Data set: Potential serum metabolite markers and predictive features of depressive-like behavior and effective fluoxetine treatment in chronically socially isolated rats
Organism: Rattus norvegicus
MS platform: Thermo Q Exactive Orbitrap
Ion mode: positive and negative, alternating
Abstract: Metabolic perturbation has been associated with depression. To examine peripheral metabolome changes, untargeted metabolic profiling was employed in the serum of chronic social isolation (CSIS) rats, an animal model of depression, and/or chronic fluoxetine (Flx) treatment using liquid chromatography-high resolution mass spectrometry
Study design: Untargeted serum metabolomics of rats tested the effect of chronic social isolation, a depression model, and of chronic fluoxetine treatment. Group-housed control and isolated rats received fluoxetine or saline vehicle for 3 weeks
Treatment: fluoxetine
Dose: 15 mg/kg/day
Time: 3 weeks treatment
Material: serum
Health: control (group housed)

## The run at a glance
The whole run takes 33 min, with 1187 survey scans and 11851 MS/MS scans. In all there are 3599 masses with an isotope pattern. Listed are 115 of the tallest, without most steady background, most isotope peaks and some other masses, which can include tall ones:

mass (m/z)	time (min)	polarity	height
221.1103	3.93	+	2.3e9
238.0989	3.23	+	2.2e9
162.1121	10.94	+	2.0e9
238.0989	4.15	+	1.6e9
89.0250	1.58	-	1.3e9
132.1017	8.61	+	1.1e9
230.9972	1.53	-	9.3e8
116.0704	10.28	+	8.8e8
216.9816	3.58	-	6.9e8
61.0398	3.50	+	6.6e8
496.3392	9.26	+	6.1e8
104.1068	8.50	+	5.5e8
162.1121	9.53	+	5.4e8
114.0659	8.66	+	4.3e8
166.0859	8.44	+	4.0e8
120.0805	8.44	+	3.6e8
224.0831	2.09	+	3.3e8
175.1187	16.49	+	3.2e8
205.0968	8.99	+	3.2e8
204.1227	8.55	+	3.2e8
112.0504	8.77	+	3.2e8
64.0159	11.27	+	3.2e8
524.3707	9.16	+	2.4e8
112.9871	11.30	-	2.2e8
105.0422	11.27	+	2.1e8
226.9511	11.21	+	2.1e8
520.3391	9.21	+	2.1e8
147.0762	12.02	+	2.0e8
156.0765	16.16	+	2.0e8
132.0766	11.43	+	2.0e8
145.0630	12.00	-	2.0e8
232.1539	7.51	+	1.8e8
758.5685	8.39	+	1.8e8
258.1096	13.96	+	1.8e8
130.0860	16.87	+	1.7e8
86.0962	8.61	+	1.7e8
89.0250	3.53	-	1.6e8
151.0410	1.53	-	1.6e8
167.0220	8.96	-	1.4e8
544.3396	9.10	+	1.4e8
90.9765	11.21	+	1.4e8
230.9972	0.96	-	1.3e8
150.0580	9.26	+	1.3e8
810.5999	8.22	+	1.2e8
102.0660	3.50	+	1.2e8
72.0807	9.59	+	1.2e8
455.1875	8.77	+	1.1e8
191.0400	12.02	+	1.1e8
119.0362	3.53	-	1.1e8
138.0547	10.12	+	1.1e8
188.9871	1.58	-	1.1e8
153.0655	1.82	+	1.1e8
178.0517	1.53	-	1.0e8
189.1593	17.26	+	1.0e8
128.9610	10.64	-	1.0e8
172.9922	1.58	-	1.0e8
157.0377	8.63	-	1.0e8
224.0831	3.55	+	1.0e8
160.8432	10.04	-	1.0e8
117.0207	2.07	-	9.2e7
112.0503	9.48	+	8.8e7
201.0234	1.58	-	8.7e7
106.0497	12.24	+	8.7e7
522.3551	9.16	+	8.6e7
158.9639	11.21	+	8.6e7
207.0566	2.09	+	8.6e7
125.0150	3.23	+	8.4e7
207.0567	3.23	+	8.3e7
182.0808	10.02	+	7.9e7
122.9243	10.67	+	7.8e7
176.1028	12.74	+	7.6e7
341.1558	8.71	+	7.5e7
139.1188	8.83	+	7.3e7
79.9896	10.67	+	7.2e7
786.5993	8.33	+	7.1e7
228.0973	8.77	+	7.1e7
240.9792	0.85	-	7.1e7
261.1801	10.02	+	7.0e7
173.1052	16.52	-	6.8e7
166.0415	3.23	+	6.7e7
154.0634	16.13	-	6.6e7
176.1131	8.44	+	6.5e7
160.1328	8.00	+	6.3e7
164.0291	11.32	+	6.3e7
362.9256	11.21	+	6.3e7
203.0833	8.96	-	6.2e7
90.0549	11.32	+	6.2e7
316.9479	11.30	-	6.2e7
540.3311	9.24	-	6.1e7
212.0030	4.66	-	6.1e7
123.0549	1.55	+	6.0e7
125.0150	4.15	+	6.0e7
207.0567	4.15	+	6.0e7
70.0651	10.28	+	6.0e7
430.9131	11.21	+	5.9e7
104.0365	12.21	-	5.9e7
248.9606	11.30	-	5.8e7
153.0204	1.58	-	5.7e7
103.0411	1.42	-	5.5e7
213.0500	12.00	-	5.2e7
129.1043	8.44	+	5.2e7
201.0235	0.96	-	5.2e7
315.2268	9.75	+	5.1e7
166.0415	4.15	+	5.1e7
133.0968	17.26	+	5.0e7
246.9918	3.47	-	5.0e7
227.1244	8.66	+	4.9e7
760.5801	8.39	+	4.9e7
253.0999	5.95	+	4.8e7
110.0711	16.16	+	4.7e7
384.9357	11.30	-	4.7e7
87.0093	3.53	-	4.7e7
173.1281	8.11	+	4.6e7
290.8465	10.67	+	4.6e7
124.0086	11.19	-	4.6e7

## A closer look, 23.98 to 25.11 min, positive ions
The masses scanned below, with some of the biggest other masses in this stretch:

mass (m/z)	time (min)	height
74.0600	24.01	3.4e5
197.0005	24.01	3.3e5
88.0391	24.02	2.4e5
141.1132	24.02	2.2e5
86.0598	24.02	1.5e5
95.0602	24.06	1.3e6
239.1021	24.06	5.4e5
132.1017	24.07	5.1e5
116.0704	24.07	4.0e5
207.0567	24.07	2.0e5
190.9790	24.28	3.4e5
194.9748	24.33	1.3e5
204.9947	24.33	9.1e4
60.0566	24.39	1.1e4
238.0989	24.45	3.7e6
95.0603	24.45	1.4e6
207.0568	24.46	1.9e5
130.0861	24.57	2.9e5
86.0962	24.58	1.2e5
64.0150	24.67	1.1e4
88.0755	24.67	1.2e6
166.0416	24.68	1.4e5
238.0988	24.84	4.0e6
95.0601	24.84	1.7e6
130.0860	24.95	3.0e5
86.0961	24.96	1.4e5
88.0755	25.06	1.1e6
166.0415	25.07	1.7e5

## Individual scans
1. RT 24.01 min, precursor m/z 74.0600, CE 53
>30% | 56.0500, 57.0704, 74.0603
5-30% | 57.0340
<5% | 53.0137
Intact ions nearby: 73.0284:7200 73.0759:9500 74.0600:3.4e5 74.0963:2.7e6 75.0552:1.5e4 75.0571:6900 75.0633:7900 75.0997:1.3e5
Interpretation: Ion formula probably C3H8NO+. This spectrum alone may not be enough to confirm it. The spectrum may be mixed.

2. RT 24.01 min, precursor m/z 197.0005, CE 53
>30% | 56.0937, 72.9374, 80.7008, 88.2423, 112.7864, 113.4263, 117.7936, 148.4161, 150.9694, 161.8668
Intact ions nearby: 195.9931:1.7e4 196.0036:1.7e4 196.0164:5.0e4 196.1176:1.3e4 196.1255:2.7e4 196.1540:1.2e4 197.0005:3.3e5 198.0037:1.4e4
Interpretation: Likely inorganic or metal-containing ion. A better scan would help confirm this. Confidence 0.78.

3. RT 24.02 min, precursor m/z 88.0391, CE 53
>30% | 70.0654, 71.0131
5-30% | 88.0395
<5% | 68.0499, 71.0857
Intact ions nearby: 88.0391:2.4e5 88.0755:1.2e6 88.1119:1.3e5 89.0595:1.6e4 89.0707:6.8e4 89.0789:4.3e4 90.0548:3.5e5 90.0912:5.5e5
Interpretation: Ion formula C3H6NO2+; adduct and structure open. The spectrum may be mixed.

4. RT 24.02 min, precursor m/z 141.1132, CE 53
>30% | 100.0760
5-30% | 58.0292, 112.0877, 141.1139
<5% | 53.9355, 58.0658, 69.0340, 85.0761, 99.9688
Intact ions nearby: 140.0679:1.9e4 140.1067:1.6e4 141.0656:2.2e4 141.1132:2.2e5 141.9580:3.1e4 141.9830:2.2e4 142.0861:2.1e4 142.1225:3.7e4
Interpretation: Ion formula C6H13N4+; adduct and structure open. Some main peaks are unassigned, so the spectrum may be mixed.

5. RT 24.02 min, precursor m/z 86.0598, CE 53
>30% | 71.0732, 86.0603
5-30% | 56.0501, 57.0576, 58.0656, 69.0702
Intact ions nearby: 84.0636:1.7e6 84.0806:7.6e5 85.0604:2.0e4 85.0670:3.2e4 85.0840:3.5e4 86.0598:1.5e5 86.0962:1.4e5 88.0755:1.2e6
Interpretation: C4H8NO+; most likely C4H7NO as [M+H]+. No structure assigned. Confidence 0.87. The spectrum may be mixed.
Annotated peaks:
86.0603 C4H8NO+ precursor
58.0656 C3H8N+ (loss of CO)
56.0501 C3H6N+ (loss of CH2O)
Possible structures for C4H7NO [M+H]+ (probability):
2-Pyrrolidinone, OC1=NCCC1: 0.13
1-(aziridin-1-yl)ethanone, CC(=O)N1CC1: 0.04
other: 0.83

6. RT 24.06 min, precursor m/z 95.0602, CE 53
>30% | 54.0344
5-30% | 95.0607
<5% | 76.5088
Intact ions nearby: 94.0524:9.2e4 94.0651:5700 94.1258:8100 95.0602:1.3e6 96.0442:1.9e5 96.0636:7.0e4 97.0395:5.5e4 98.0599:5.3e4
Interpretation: Ion formula C5H7N2+; adduct and structure open. A better scan would help confirm this. Confidence 0.98.
Annotated peaks:
95.0607 C5H7N2+ precursor
54.0344 C3H4N+ (loss of C2H3N)

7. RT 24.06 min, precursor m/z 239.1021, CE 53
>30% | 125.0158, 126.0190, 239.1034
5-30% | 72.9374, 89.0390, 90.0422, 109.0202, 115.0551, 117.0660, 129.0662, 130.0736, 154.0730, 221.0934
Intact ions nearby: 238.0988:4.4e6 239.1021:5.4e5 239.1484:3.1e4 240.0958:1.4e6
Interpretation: Ion formula C13H17ClNO+; adduct and structure open. The selected precursor is its M+1 isotope peak.

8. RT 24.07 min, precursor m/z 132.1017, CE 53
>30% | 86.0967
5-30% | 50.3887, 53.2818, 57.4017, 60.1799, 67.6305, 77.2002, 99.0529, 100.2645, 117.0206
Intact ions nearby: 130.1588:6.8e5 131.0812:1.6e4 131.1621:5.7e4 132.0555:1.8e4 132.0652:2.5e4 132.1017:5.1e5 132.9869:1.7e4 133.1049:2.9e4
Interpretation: C6H14NO2+; most likely C6H13NO2 as [M+H]+. No structure assigned. Some main peaks are unassigned, so the spectrum may be mixed.

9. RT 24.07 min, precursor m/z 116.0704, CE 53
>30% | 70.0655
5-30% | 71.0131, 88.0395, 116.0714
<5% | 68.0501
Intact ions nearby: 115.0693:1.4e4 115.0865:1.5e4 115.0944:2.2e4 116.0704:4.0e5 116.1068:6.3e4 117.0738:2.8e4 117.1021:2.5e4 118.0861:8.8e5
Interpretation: [M+H]+ of C5H9NO2; best candidate, uncertain: Proline, O=C(O)C1CCCN1. Confidence 0.59. Class: Carboxylic acids and derivatives.
Annotated peaks:
116.0714 C5H10NO2+ precursor
88.0395 C3H6NO2+ (loss of C2H4)
71.0131 C3H3O2+ (loss of C2H7N)
70.0655 C4H8N+ (loss of CH2O2)
68.0501 C4H6N+ (loss of CH4O2)
Possible structures for C5H9NO2 [M+H]+ (probability):
Proline, O=C(O)C1CCCN1: 0.59
other: 0.41

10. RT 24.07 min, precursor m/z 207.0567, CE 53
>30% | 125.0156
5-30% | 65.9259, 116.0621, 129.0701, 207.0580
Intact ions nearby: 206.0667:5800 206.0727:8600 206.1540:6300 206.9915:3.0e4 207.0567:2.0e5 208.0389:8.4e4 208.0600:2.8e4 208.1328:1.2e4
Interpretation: Ion formula probably C12H12ClO+. Confidence 0.68.
Annotated peaks:
207.0580 C12H12ClO+ precursor
129.0701 C10H9+ (loss of C2H3ClO)
125.0156 C7H6Cl+ (loss of C5H6O)

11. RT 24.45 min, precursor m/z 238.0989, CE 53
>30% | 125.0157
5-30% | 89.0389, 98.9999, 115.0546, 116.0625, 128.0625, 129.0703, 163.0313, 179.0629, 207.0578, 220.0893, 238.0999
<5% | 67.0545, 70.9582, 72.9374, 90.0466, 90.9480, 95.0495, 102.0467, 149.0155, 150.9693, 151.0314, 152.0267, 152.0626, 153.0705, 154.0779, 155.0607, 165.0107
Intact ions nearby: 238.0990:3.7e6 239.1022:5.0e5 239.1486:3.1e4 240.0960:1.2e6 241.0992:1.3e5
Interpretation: [M+H]+, C13H16ClNO, C1CCCC(=O)C1(NC)c1ccccc1Cl, Ketamine [level 2] A positional isomer or stereoisomer could give the same spectrum. Belongs to Benzenoids / Benzene and substituted derivatives.
Annotated peaks:
238.0999 C13H17ClNO+ precursor
165.0107 C9H6ClO+ (loss of C4H11N)
163.0313 C10H8Cl+ (loss of C3H9NO)
152.0267 C8H7ClN+ (loss of C5H10O)
151.0314 C9H8Cl+ (loss of C4H9NO)
149.0155 C9H6Cl+ (loss of C4H11NO)
129.0703 C10H9+ (loss of C3H8ClNO)
128.0625 C10H8+•
125.0157 C7H6Cl+ chlorobenzyl
115.0546 C9H7+ (loss of C4H10ClNO)
98.9999 C5H4Cl+ (loss of C8H13NO)
89.0389 C7H5+ (loss of C6H12ClNO)
67.0545 C5H7+ (loss of C8H10ClNO)

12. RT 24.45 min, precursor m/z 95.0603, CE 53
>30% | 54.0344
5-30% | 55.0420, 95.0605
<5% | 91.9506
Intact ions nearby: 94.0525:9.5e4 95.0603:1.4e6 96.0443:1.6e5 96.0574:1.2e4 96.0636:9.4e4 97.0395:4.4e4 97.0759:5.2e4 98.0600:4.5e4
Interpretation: Ion formula C5H7N2+; adduct and structure open. Confidence 1.00.
Annotated peaks:
95.0605 C5H7N2+ precursor
54.0344 C3H4N+ (loss of C2H3N)

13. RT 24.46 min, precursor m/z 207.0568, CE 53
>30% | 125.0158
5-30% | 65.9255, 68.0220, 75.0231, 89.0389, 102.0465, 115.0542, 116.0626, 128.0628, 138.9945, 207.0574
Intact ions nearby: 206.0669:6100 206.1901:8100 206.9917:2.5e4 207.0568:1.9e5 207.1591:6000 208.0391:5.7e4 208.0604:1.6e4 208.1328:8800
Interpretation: Ion formula C12H12ClO+; adduct and structure open. Confidence 0.99.
Annotated peaks:
207.0574 C12H12ClO+ precursor
138.9945 C7H4ClO+ (loss of C5H8)
128.0628 C10H8+•
125.0158 C7H6Cl+ (loss of C5H6O)
116.0626 C9H8+•
115.0542 C9H7+ (loss of C3H5ClO)
102.0465 C8H6+•
89.0389 C7H5+ (loss of C5H7ClO)

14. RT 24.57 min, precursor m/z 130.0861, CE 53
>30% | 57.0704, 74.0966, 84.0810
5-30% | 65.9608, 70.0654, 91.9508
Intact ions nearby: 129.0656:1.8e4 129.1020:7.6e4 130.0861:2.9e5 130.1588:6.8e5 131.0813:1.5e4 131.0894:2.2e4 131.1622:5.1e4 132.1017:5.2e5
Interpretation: C6H12NO2+; most likely C6H11NO2 as [M+H]+. No structure assigned. Confidence 0.91.
Annotated peaks:
84.0810 C5H10N+ (loss of CH2O2)
74.0966 C4H12N+ (loss of C2O2)
70.0654 C4H8N+ (loss of C2H4O2)
57.0704 C4H9+ (loss of C2H3NO2)
Possible structures for C6H11NO2 [M+H]+ (probability):
2-iminohexanoic acid, CCCCC(=N)C(=O)O: 0.04
2-imino-3-methylpentanoic acid, CCC(C)C(=N)C(=O)O: 0.04
Pipecolic acid, O=C(O)C1CCCCN1: 0.03
other: 0.89

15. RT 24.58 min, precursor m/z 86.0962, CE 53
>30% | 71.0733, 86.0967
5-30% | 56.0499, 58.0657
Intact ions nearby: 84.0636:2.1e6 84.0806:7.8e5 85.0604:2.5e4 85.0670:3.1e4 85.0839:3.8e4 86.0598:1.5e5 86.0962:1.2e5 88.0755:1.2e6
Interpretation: Ion formula C5H12N+; adduct and structure open. Confidence 1.00. Class: Organonitrogen compounds.
Annotated peaks:
86.0967 C5H12N+ precursor
58.0657 C3H8N+ (loss of C2H4)
56.0499 C3H6N+ (loss of C2H6)

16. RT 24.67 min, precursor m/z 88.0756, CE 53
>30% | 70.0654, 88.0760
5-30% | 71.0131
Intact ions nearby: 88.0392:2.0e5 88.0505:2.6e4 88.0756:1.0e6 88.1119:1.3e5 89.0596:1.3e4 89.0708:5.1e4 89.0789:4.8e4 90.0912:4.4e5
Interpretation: C4H10NO+; most likely C4H9NO as [M+H]+. No structure assigned. Confidence 0.93.
Annotated peaks:
88.0760 C4H10NO+ precursor
70.0654 C4H8N+ (loss of H2O)
Possible structures for C4H9NO [M+H]+ (probability):
2-(1-Aziridinyl)ethanol, OCCN1CC1: 0.17
pyrrolidin-3-ol, OC1CCNC1: 0.06
Morpholine, C1COCCN1: 0.06
3-aminobutan-2-one, CC(=O)C(C)N: 0.04
other: 0.67

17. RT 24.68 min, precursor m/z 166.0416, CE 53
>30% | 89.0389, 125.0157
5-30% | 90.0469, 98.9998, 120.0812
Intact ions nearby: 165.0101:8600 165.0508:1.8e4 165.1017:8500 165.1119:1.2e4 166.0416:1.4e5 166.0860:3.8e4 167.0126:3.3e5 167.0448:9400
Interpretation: Ion formula C9H9ClN+; adduct and structure open. Confidence 0.99.
Annotated peaks:
125.0157 C7H6Cl+ (loss of C2H3N)
98.9998 C5H4Cl+ (loss of C4H5N)
90.0469 C7H6+•
89.0389 C7H5+ (loss of C2H4ClN)

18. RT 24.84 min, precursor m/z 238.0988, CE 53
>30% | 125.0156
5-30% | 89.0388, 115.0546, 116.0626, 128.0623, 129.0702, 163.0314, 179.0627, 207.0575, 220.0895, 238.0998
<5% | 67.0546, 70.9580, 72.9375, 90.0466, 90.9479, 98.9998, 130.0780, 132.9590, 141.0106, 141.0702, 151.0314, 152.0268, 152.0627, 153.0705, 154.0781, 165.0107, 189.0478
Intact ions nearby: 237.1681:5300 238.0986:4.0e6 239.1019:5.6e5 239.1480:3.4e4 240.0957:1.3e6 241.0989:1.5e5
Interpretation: [M+H]+, C13H16ClNO, CNC1(c2ccccc2Cl)CCCCC1=O, Ketamine [level 2] Isomers are not excluded. Belongs to Benzenoids / Benzene and substituted derivatives.
Annotated peaks:
238.0998 C13H17ClNO+ precursor
165.0107 C9H6ClO+ (loss of C4H11N)
163.0314 C10H8Cl+ (loss of C3H9NO)
152.0268 C8H7ClN+ (loss of C5H10O)
151.0314 C9H8Cl+ (loss of C4H9NO)
141.0702 C11H9+
141.0106 C7H6ClO+ (loss of C6H11N)
129.0702 C10H9+ (loss of C3H8ClNO)
125.0156 C7H6Cl+ chlorobenzyl
115.0546 C9H7+ (loss of C4H10ClNO)
98.9998 C5H4Cl+ (loss of C8H13NO)
89.0388 C7H5+ (loss of C6H12ClNO)
67.0546 C5H7+ (loss of C8H10ClNO)

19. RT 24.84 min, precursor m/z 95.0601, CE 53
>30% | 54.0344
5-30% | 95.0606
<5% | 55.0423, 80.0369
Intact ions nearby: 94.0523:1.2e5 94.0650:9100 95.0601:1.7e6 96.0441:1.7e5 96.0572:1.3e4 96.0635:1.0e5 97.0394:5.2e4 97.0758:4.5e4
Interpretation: Ion formula C5H7N2+; adduct and structure open. Confidence 0.97.
Annotated peaks:
95.0606 C5H7N2+ precursor
54.0344 C3H4N+ (loss of C2H3N)

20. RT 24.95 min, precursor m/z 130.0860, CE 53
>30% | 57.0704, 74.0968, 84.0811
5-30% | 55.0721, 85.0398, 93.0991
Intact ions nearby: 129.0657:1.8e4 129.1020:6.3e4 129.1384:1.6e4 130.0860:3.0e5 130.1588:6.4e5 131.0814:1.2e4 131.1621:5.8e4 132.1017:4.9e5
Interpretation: C6H12NO2+; most likely C6H11NO2 as [M+H]+. No structure assigned. Confidence 0.93.
Annotated peaks:
84.0811 C5H10N+ (loss of CH2O2)
74.0968 C4H12N+ (loss of C2O2)
57.0704 C4H9+ (loss of C2H3NO2)
Possible structures for C6H11NO2 [M+H]+ (probability):
Pipecolic acid, O=C(O)C1CCCCN1: 0.21
2-imino-4-methylpentanoic acid, CC(C)CC(=N)C(=O)O: 0.03
other: 0.76

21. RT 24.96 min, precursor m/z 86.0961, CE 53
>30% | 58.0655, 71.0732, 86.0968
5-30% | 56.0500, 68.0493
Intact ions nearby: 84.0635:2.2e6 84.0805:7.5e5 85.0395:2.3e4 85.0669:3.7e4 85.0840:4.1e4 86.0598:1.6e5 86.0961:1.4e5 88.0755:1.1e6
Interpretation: Ion formula C5H12N+; adduct and structure open. Confidence 1.00. Class: Organonitrogen compounds.
Annotated peaks:
86.0968 C5H12N+ precursor
58.0655 C3H8N+ (loss of C2H4)
56.0500 C3H6N+ (loss of C2H6)

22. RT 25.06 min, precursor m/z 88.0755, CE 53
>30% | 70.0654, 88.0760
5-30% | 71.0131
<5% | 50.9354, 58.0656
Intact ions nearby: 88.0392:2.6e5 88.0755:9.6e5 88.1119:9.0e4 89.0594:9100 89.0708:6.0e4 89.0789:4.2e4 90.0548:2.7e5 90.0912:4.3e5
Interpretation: C4H10NO+; most likely C4H9NO as [M+H]+. No structure assigned. Confidence 0.93.
Annotated peaks:
88.0760 C4H10NO+ precursor
70.0654 C4H8N+ (loss of H2O)
58.0656 C3H8N+ (loss of CH2O)
Possible structures for C4H9NO [M+H]+ (probability):
2-(1-Aziridinyl)ethanol, OCCN1CC1: 0.17
pyrrolidin-3-ol, OC1CCNC1: 0.06
Morpholine, C1COCCN1: 0.06
3-aminobutan-2-one, CC(=O)C(C)N: 0.04
other: 0.67

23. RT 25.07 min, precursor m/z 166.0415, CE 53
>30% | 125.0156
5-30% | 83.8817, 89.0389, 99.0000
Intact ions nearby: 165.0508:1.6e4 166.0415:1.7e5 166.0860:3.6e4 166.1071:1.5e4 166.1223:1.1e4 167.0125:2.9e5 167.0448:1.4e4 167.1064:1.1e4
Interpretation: Ion formula C9H9ClN+; adduct and structure open. Confidence 0.99. Class: Benzene and substituted derivatives.
Annotated peaks:
125.0156 C7H6Cl+ (loss of C2H3N)
99.0000 C5H4Cl+ (loss of C4H5N)
89.0389 C7H5+ (loss of C2H4ClN)

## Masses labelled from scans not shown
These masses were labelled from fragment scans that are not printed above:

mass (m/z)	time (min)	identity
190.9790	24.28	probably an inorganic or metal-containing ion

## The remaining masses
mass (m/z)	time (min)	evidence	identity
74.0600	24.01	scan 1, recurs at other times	tentatively C3H8NO+ (the spectrum may be mixed) (perhaps background, or a peak's tail)
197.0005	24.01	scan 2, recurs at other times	probably an inorganic or metal-containing ion (perhaps background, or a peak's tail)
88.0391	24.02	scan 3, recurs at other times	probably C3H6NO2+ (the spectrum may be mixed) (perhaps background, or a peak's tail)
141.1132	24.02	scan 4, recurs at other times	probably C6H13N4+ (the spectrum may be mixed) (perhaps background, or a peak's tail)
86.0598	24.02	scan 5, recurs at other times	probably C4H7NO [M+H]+ (the spectrum may be mixed) (perhaps background, or a peak's tail)
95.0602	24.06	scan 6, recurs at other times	probably C5H7N2+ (perhaps background, or a peak's tail)
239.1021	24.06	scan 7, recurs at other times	perhaps an isotope peak of C13H17ClNO+ (perhaps background, or a peak's tail)
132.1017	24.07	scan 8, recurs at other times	probably C6H13NO2 [M+H]+ (the spectrum may be mixed) (perhaps background, or a peak's tail)
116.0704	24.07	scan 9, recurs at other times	tentatively Proline, C5H9NO2 [M+H]+ (perhaps background, or a peak's tail)
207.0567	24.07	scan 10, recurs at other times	tentatively C12H12ClO+ (perhaps background, or a peak's tail)
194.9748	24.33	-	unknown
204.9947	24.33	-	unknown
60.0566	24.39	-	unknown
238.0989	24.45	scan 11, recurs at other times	putatively Ketamine, C13H16ClNO [M+H]+ (perhaps background, or a peak's tail)
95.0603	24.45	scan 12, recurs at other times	C5H7N2+ (perhaps background, or a peak's tail)
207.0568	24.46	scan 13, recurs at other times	C12H12ClO+ (perhaps background, or a peak's tail)
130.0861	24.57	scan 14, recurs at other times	probably C6H11NO2 [M+H]+ (perhaps background, or a peak's tail)
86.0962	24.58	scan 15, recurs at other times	C5H12N+ (perhaps background, or a peak's tail)
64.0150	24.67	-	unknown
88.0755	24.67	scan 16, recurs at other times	probably C4H9NO [M+H]+ (perhaps background, or a peak's tail)
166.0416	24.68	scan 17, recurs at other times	C9H9ClN+ (perhaps background, or a peak's tail)
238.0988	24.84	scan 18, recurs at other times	putatively Ketamine, C13H16ClNO [M+H]+ (perhaps background, or a peak's tail)
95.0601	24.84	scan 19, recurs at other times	C5H7N2+ (perhaps background, or a peak's tail)
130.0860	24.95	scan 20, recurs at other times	probably C6H11NO2 [M+H]+ (perhaps background, or a peak's tail)
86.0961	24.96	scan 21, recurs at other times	C5H12N+ (perhaps background, or a peak's tail)
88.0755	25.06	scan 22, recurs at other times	probably C4H9NO [M+H]+ (perhaps background, or a peak's tail)
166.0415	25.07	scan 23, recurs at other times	C9H9ClN+ (perhaps background, or a peak's tail)